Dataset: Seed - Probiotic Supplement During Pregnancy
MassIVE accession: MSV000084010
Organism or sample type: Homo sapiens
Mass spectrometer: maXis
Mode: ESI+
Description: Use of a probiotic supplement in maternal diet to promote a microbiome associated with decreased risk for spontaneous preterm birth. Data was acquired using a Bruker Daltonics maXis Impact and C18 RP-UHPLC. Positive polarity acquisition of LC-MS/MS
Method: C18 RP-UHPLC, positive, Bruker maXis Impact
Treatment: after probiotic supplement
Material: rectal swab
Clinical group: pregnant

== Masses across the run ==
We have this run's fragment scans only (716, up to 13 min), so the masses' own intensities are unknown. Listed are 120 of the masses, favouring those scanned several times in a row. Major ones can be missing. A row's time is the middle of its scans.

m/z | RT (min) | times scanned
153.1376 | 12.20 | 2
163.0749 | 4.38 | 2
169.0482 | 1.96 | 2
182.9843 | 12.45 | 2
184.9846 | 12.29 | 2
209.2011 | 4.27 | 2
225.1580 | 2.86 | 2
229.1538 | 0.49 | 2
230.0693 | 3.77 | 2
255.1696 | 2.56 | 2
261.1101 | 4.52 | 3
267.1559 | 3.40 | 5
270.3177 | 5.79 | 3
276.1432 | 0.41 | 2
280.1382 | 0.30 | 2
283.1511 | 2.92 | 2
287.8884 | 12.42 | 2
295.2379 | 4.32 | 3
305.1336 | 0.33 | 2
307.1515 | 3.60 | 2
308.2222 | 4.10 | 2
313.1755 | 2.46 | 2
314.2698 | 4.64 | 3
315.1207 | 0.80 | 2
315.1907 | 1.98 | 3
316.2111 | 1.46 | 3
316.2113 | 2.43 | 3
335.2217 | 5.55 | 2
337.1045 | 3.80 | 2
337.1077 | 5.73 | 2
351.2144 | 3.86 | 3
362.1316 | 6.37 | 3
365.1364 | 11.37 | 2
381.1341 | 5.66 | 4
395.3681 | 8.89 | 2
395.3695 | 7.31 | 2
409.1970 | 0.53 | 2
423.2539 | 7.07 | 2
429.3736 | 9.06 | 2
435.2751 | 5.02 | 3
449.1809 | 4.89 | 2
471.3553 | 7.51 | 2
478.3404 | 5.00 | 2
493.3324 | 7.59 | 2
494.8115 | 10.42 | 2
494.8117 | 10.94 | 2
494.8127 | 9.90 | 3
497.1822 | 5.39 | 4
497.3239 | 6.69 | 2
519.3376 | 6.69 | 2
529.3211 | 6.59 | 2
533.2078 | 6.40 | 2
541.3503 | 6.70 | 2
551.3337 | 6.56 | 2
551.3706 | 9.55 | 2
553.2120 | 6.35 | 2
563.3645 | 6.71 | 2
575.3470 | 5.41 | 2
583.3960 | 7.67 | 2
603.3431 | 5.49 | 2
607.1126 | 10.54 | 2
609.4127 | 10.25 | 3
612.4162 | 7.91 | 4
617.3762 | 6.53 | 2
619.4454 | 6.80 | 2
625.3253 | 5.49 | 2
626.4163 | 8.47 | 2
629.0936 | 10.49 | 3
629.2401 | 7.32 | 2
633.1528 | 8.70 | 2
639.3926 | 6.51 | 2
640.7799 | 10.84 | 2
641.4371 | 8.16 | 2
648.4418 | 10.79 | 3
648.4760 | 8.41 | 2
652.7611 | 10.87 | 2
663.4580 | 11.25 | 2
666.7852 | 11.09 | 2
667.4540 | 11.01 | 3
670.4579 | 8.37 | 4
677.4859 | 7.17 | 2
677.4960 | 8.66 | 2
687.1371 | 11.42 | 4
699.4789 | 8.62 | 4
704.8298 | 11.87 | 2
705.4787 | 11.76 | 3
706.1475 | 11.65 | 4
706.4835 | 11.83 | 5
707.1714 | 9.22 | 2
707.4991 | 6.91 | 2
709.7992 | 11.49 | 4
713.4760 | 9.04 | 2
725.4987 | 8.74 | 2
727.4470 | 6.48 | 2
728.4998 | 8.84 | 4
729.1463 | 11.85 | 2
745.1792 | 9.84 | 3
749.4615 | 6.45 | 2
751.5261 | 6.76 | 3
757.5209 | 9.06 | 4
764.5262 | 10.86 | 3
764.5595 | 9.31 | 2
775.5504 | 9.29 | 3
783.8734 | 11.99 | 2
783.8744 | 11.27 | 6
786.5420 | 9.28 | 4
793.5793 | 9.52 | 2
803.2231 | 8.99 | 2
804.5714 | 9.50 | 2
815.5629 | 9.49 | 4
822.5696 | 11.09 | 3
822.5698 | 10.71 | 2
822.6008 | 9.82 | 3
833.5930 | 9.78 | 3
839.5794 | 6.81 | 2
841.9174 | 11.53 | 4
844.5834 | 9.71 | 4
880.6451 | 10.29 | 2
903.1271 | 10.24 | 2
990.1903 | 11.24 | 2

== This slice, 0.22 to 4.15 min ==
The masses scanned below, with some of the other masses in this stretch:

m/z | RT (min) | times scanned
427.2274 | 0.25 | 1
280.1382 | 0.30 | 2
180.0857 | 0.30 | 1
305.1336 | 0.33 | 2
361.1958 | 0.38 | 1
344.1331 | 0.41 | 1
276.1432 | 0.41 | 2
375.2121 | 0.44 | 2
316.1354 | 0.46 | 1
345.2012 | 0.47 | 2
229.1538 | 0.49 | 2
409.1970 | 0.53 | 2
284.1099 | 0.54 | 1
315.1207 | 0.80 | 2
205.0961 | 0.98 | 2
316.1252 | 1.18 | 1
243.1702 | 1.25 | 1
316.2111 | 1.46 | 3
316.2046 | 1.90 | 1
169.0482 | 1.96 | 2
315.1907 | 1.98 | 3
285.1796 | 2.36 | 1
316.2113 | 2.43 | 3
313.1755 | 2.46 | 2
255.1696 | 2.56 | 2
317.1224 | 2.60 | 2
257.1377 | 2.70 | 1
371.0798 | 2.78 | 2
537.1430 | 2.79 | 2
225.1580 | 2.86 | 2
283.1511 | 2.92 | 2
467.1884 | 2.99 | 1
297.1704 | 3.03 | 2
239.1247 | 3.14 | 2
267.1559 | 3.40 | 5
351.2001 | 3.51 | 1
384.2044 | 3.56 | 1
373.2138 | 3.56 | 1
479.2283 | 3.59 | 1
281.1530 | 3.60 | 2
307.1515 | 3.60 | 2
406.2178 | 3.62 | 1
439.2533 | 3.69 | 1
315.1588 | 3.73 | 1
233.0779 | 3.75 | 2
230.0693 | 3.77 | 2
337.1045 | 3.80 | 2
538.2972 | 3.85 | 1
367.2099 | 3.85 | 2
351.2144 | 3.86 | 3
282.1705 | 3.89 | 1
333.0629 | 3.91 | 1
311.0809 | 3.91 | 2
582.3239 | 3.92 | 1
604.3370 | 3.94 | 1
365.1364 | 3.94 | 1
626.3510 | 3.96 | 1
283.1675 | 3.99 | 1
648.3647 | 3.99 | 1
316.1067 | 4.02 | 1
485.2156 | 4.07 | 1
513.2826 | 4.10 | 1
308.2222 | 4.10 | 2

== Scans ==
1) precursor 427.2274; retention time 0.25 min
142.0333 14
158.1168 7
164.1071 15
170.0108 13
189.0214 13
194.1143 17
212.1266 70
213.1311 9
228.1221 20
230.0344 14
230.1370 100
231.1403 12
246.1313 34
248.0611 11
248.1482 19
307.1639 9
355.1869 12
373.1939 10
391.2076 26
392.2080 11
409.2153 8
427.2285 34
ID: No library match. No formula scored well. Neutral losses: 3 H2O to 373.1939.

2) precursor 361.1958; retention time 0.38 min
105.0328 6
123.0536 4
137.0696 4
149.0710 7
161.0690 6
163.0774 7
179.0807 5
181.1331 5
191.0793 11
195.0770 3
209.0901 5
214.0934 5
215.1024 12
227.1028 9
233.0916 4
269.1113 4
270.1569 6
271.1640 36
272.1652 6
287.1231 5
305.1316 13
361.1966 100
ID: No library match. No formula scored well. Neutral losses: C4H8 to 305.1316, C6H12O6 to 181.1331.

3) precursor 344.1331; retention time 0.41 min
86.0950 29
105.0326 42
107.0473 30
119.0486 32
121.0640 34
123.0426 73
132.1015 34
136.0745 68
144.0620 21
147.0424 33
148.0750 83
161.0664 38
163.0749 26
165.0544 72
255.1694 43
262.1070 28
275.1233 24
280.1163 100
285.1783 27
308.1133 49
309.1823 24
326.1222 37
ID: [M+H]+ of C15H21NO8; probably N-Fructosyl tyrosine, O=C(O)C(Cc1ccc(O)cc1)NCC1(O)OC(CO)C(O)C1O or a near isomer. Estimated probability 0.74. Class: Carboxylic acids and derivatives.
Possible structures for C15H21NO8 [M+H]+ (probability):
  N-(1-deoxy-fructopyranos-1-yl)-tyrosine betaine, O=C(O)C(Cc1ccc(O)cc1)NCC1(O)OCC(O)C(O)C1O: 0.16
  N-Fructosyl tyrosine, O=C(O)C(Cc1ccc(O)cc1)NCC1(O)OC(CO)C(O)C1O: 0.16
  O=C(O)C(Cc1ccc(O)cc1)NCC(=O)C(O)C(O)C(O)CO: 0.04
  not listed: 0.64
Peak assignments:
  326.1222 C15H20NO7+ (loss of H2O)
  308.1133 C15H18NO6+ (loss of 2 H2O)
  280.1163 C14H18NO5+ (loss of CH2O2 + H2O)
  262.1070 C14H16NO4+
  165.0544 C9H9O3+
  163.0749 C10H11O2+
  148.0750 C9H10NO+
  147.0424 C9H7O2+
  136.0745 C8H10NO+
  132.1015 C6H14NO2+
  123.0426 C7H7O2+
  121.0640 C8H9O+
  119.0486 C8H7O+
  107.0473 C7H7O+
  105.0326 C7H5O+
  86.0950 C5H12N+

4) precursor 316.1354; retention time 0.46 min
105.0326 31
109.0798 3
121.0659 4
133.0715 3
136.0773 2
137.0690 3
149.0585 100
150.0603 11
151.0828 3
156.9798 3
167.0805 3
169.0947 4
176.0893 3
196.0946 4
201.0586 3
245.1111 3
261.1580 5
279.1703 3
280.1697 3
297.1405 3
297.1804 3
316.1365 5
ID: Tentative composition C12H23NNaO7+. This ion alone may not settle the call. Estimated probability 0.72.
Peak assignments:
  316.1365 precursor
  149.0585 C9H9O2+
  121.0659 C8H9O+
  105.0326 C7H5O+

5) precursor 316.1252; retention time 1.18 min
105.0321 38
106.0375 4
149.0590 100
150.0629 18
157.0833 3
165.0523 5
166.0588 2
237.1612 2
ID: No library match. No formula scored well.

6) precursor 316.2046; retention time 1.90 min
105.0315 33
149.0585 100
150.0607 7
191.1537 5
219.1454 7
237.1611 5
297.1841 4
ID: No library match. Candidate ion formulas, none certain: C16H31NO3P+, score 0.43.

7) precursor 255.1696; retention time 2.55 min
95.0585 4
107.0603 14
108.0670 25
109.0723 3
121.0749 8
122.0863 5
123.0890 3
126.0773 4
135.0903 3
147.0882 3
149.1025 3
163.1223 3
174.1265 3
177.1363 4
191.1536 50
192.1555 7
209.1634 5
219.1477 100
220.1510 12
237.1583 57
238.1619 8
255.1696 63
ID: Ion C13H23N2O3+, likely [M+H]+ of C13H22N2O3; structure open. Estimated probability 0.97.
Peak assignments:
  255.1696 precursor
  237.1583 C13H21N2O2+ (loss of H2O)
  219.1477 C13H19N2O+ (loss of 2 H2O)
  209.1634 C12H21N2O+ (loss of CH2O2)
  191.1536 C12H19N2+ (loss of CH2O2 + H2O)
  177.1363 C11H17N2+ (loss of C2H6O3)
  121.0749 C7H9N2+
  107.0603 C6H7N2+

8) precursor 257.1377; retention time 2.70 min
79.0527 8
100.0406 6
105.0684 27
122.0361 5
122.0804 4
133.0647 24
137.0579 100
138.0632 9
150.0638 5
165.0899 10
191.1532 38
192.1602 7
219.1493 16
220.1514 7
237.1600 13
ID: Ion C13H21O5+, likely [M+H]+ of C13H20O5; structure open. This scan alone may not settle the call. Estimated probability 0.89.
Possible structures for C13H20O5 [M+H]+ (probability):
  2-[4-(3-Hydroxypropyl)-2-methoxyphenoxy]-1,3-propanediol, COc1cc(CCCO)ccc1OC(CO)CO: 0.40
  not listed: 0.60
Peak assignments:
  165.0899 C10H13O2+ (loss of C3H8O3)
  137.0579 C8H9O2+
  133.0647 C9H9O+
  105.0684 C8H9+
  79.0527 C6H7+

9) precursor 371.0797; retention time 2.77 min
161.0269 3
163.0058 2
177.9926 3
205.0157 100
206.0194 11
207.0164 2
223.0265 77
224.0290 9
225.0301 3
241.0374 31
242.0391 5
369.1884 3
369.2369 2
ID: Likely metal adduct ion. Estimated probability 0.67.

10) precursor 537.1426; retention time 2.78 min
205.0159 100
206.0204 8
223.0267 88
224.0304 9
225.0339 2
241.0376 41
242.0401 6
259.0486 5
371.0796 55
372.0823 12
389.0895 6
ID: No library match. Candidate ion formulas, none certain: C25H29O11S+, score 0.24.

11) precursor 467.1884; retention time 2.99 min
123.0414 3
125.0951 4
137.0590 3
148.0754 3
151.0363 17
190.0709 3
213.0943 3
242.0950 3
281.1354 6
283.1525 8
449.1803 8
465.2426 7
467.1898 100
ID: Tentatively dihydrophaseic acid 4-O-glucoside, CC(C=CC1(O)C2(C)COC1(C)CC(OC1OC(CO)C(O)C(O)C1O)C2)=CC(=O)O or a related isomer (C21H32O10, [M+Na]+). This ion alone may not settle the call. Estimated probability 0.56.
Peak assignments:
  467.1898 precursor
  449.1803 C21H30NaO9+ (loss of H2O)
  213.0943 C7H17O7+
  137.0590 C8H9O2+
  125.0951 C8H13O+
  123.0414 C5H8NaO2+

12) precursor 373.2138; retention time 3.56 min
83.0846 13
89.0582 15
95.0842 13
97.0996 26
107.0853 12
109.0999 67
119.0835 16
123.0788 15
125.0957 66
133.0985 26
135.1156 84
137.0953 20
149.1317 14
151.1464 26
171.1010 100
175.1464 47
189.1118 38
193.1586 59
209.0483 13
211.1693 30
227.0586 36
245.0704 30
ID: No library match. Candidate ion formulas, none certain: C21H29N2O4+, score 0.24. Fragments with one fitting formula: 97.0996 C7H13+, 89.0582 C4H9O2+, 83.0846 C6H11+.

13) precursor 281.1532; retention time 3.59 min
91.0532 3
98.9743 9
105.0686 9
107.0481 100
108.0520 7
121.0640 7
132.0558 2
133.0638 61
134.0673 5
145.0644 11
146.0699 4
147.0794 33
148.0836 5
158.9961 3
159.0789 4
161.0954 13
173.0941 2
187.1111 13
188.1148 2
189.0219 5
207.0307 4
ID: Ion formula C19H21O2+; adduct and structure open. Estimated probability 0.98.
Peak assignments:
  187.1111 C13H15O+ (loss of C6H6O)
  161.0954 C11H13O+
  147.0794 C10H11O+
  145.0644 C10H9O+
  133.0638 C9H9O+
  121.0640 C8H9O+
  107.0481 C7H7O+
  105.0686 C8H9+

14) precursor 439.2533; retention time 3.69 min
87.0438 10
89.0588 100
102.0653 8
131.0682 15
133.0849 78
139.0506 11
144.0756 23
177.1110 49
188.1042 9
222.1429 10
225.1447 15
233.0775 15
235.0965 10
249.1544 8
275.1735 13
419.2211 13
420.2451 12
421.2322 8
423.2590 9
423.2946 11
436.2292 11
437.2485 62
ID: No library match. No formula scored well. Fragments with one fitting formula: 89.0588 C4H9O2+, 87.0438 C4H7O2+. Possible markers: 89.0588 (polyethylene glycol unit).

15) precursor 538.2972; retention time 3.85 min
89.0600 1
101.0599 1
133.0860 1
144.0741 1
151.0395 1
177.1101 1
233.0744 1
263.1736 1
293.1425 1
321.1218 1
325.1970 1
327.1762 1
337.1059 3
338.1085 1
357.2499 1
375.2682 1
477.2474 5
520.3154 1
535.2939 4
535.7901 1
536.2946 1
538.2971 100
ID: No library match. No formula scored well. Fragments with one fitting formula: 144.0741 C5H10N3O2+, 89.0600 C4H9O2+. Possible markers: 89.0600 (polyethylene glycol unit).

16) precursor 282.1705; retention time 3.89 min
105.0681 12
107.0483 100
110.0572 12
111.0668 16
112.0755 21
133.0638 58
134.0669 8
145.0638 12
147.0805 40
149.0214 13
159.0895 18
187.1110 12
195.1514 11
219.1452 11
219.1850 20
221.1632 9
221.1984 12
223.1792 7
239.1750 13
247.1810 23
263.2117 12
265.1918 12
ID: Ion C15H24NO4+, likely [M+H]+ of C15H23NO4; structure open. Estimated probability 0.81.
Peak assignments:
  187.1110 C13H15O+
  149.0214 C8H5O3+
  147.0805 C10H11O+
  145.0638 C10H9O+
  133.0638 C9H9O+
  112.0755 C6H10NO+
  107.0483 C7H7O+
  105.0681 C8H9+

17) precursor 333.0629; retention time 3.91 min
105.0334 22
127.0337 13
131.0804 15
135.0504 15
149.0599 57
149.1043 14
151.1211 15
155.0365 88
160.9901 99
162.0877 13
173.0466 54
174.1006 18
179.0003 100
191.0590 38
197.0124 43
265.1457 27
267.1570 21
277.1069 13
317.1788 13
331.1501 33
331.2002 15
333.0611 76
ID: Likely Sulfadimethoxine, COc1cc(NS(=O)(=O)c2ccc(N)cc2)nc(OC)n1 (C12H14N4O4S, [M+Na]+). Estimated probability 0.74. Class: Benzene and substituted derivatives. This ion alone may not settle the call.
Peak assignments:
  333.0611 precursor
  149.0599 C9H9O2+
  131.0804 C5H11N2O2+
  105.0334 C7H5O+

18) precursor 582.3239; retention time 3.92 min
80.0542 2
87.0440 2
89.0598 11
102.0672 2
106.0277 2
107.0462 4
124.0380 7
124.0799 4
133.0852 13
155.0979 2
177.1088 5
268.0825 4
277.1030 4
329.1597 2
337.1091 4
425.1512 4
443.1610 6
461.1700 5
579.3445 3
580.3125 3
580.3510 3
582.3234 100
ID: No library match. No formula scored well. Fragments with one fitting formula: 89.0598 C4H9O2+, 87.0440 C4H7O2+. Possible markers: 89.0598 (polyethylene glycol unit).

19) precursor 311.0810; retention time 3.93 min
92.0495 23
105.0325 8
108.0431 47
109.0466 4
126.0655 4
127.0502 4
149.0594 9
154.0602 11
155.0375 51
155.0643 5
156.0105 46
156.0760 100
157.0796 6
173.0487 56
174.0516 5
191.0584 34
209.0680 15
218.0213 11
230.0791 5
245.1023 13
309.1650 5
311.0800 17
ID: Elutes with scan 17, and together they fit one molecule, C12H14N4O4S, as [M+Na]+ there and [M+H]+ here. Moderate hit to Sulfadimethoxine, COc1cc(NS(=O)(=O)c2ccc(N)cc2)nc(OC)n1; C12H14N4O4S as [M+H]+. The formula is firmer than the structure. Alternative with the same formula: Sulfadoxine (COc1ncnc(NS(=O)(=O)c2ccc(N)cc2)c1OC).
Peak assignments:
  311.0800 precursor
  245.1023 C12H13N4O2+ (loss of H2O2S)
  218.0213 C6H8N3O4S+ (loss of C6H7N)
  156.0760 C6H10N3O2+
  156.0105 C6H6NO2S+
  154.0602 C6H8N3O2+
  127.0502 C5H7N2O2+
  126.0655 C5H8N3O+
  108.0431 C6H6NO+
  92.0495 C6H6N+

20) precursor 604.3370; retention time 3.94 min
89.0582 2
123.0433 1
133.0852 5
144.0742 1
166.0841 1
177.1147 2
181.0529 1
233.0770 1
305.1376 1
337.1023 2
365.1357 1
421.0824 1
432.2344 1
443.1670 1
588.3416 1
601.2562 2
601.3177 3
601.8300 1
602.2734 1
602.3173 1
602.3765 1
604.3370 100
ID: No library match. No formula scored well. Fragments with one fitting formula: 144.0742 C5H10N3O2+, 89.0582 C4H9O2+. Possible markers: 89.0582 (polyethylene glycol unit).

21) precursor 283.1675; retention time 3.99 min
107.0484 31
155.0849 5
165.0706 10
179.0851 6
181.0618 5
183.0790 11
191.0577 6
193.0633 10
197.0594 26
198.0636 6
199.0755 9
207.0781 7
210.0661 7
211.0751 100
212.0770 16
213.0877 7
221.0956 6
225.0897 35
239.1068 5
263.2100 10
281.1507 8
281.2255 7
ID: Tentative composition C19H23O2+. Estimated probability 0.64.
Peak assignments:
  239.1068 C16H15O2+ (loss of C3H8)
  225.0897 C15H13O2+ (loss of C4H10)
  221.0956 C16H13O+
  213.0877 C14H13O2+ (loss of C5H10)
  211.0751 C14H11O2+ (loss of C5H12)
  199.0755 C13H11O2+ (loss of C6H12)
  197.0594 C13H9O2+ (loss of C6H14)
  183.0790 C13H11O+
  181.0618 C13H9O+
  179.0851 C14H11+
  165.0706 C13H9+
  155.0849 C12H11+
  107.0484 C7H7O+

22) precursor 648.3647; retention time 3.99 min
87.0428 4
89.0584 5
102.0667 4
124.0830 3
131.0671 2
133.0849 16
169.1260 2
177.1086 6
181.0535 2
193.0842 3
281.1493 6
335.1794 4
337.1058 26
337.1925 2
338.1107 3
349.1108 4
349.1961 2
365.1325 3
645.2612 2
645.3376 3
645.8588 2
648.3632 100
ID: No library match. No formula scored well. Fragments with one fitting formula: 89.0584 C4H9O2+, 87.0428 C4H7O2+. Possible markers: 89.0584 (polyethylene glycol unit).

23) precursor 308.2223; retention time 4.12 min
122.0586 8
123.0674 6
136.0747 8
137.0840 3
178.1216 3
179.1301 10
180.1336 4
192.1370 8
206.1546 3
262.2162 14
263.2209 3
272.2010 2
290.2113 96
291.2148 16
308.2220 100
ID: Ion C18H30NO3+, likely [M+H]+ of C18H29NO3; structure open. Estimated probability 1.00. Class: Pyridines and derivatives.
Peak assignments:
  308.2220 precursor
  290.2113 C18H28NO2+ (loss of H2O)
  262.2162 C17H28NO+ (loss of CH2O2)
  192.1370 C12H18NO+
  136.0747 C8H10NO+
  122.0586 C7H8NO+

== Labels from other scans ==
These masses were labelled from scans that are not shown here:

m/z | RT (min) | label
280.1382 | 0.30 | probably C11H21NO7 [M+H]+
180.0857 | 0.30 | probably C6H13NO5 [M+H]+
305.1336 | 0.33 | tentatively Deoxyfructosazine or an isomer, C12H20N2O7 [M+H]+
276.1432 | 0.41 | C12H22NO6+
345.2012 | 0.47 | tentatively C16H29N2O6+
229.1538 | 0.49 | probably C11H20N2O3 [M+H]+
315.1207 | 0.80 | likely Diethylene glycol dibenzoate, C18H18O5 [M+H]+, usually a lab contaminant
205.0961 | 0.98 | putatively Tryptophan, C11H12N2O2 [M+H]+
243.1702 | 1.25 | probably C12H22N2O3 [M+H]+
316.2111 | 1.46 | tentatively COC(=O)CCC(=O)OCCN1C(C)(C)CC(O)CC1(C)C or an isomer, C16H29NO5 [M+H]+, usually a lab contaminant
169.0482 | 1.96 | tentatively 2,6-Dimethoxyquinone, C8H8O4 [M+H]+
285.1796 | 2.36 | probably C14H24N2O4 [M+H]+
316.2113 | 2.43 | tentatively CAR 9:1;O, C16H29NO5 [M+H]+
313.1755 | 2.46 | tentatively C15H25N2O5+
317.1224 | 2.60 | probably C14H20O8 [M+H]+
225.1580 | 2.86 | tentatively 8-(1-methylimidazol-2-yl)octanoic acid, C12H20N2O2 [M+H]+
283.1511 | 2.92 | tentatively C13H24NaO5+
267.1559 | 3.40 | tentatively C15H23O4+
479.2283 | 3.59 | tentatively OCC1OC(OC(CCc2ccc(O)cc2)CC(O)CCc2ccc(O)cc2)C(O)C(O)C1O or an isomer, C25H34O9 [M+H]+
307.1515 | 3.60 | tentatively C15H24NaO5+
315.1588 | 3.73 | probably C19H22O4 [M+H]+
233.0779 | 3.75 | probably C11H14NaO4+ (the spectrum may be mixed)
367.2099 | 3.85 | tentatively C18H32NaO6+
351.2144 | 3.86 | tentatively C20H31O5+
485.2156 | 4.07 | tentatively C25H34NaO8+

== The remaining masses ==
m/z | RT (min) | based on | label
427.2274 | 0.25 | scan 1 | unknown
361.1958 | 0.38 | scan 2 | unknown
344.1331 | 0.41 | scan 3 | likely N-Fructosyl tyrosine or an isomer, C15H21NO8 [M+H]+
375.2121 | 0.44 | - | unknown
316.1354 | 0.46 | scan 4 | tentatively C12H23NNaO7+
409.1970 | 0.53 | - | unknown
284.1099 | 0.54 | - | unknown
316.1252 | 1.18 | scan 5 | unknown
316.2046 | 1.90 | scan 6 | unknown
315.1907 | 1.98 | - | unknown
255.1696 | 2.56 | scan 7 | probably C13H22N2O3 [M+H]+
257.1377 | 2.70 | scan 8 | probably C13H20O5 [M+H]+
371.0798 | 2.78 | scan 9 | probably a metal adduct ion
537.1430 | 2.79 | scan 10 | unknown
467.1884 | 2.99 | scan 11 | tentatively dihydrophaseic acid 4-O-glucoside or an isomer, C21H32O10 [M+Na]+
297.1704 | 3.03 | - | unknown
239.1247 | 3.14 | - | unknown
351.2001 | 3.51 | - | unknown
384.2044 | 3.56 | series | probably an ethoxylated polymer, one of a series 44.026 Da apart in neutral mass
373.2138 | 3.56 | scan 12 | unknown
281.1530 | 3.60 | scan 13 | C19H21O2+
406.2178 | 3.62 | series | probably an ethoxylated polymer, one of a series 44.026 Da apart in neutral mass
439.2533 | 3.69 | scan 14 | unknown
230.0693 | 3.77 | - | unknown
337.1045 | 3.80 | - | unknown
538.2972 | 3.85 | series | probably an ethoxylated polymer, one of a series 44.026 Da apart in neutral mass
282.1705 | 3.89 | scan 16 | probably C15H23NO4 [M+H]+
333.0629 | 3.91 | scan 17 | likely Sulfadimethoxine, C12H14N4O4S [M+Na]+, often an added standard
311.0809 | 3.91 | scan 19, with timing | probably [M+H]+ of the molecule that gives 333.0629 (likely Sulfadimethoxine), often an added standard
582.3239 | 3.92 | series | probably an ethoxylated polymer, one of a series 44.026 Da apart in neutral mass
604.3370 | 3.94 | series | probably an ethoxylated polymer, one of a series 44.026 Da apart in neutral mass
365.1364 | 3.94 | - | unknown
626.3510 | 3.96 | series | probably an ethoxylated polymer, one of a series 44.026 Da apart in neutral mass
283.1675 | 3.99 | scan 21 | tentatively C19H23O2+
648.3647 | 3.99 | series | probably an ethoxylated polymer, one of a series 44.026 Da apart in neutral mass
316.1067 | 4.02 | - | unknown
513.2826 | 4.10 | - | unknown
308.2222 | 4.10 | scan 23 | probably C18H29NO3 [M+H]+

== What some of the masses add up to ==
- At 3.91 min, 2 masses probably come from one molecule, likely Sulfadimethoxine (C12H14N4O4S), often an added standard: 333.0629 [M+Na]+ and 311.0809 [M+H]+.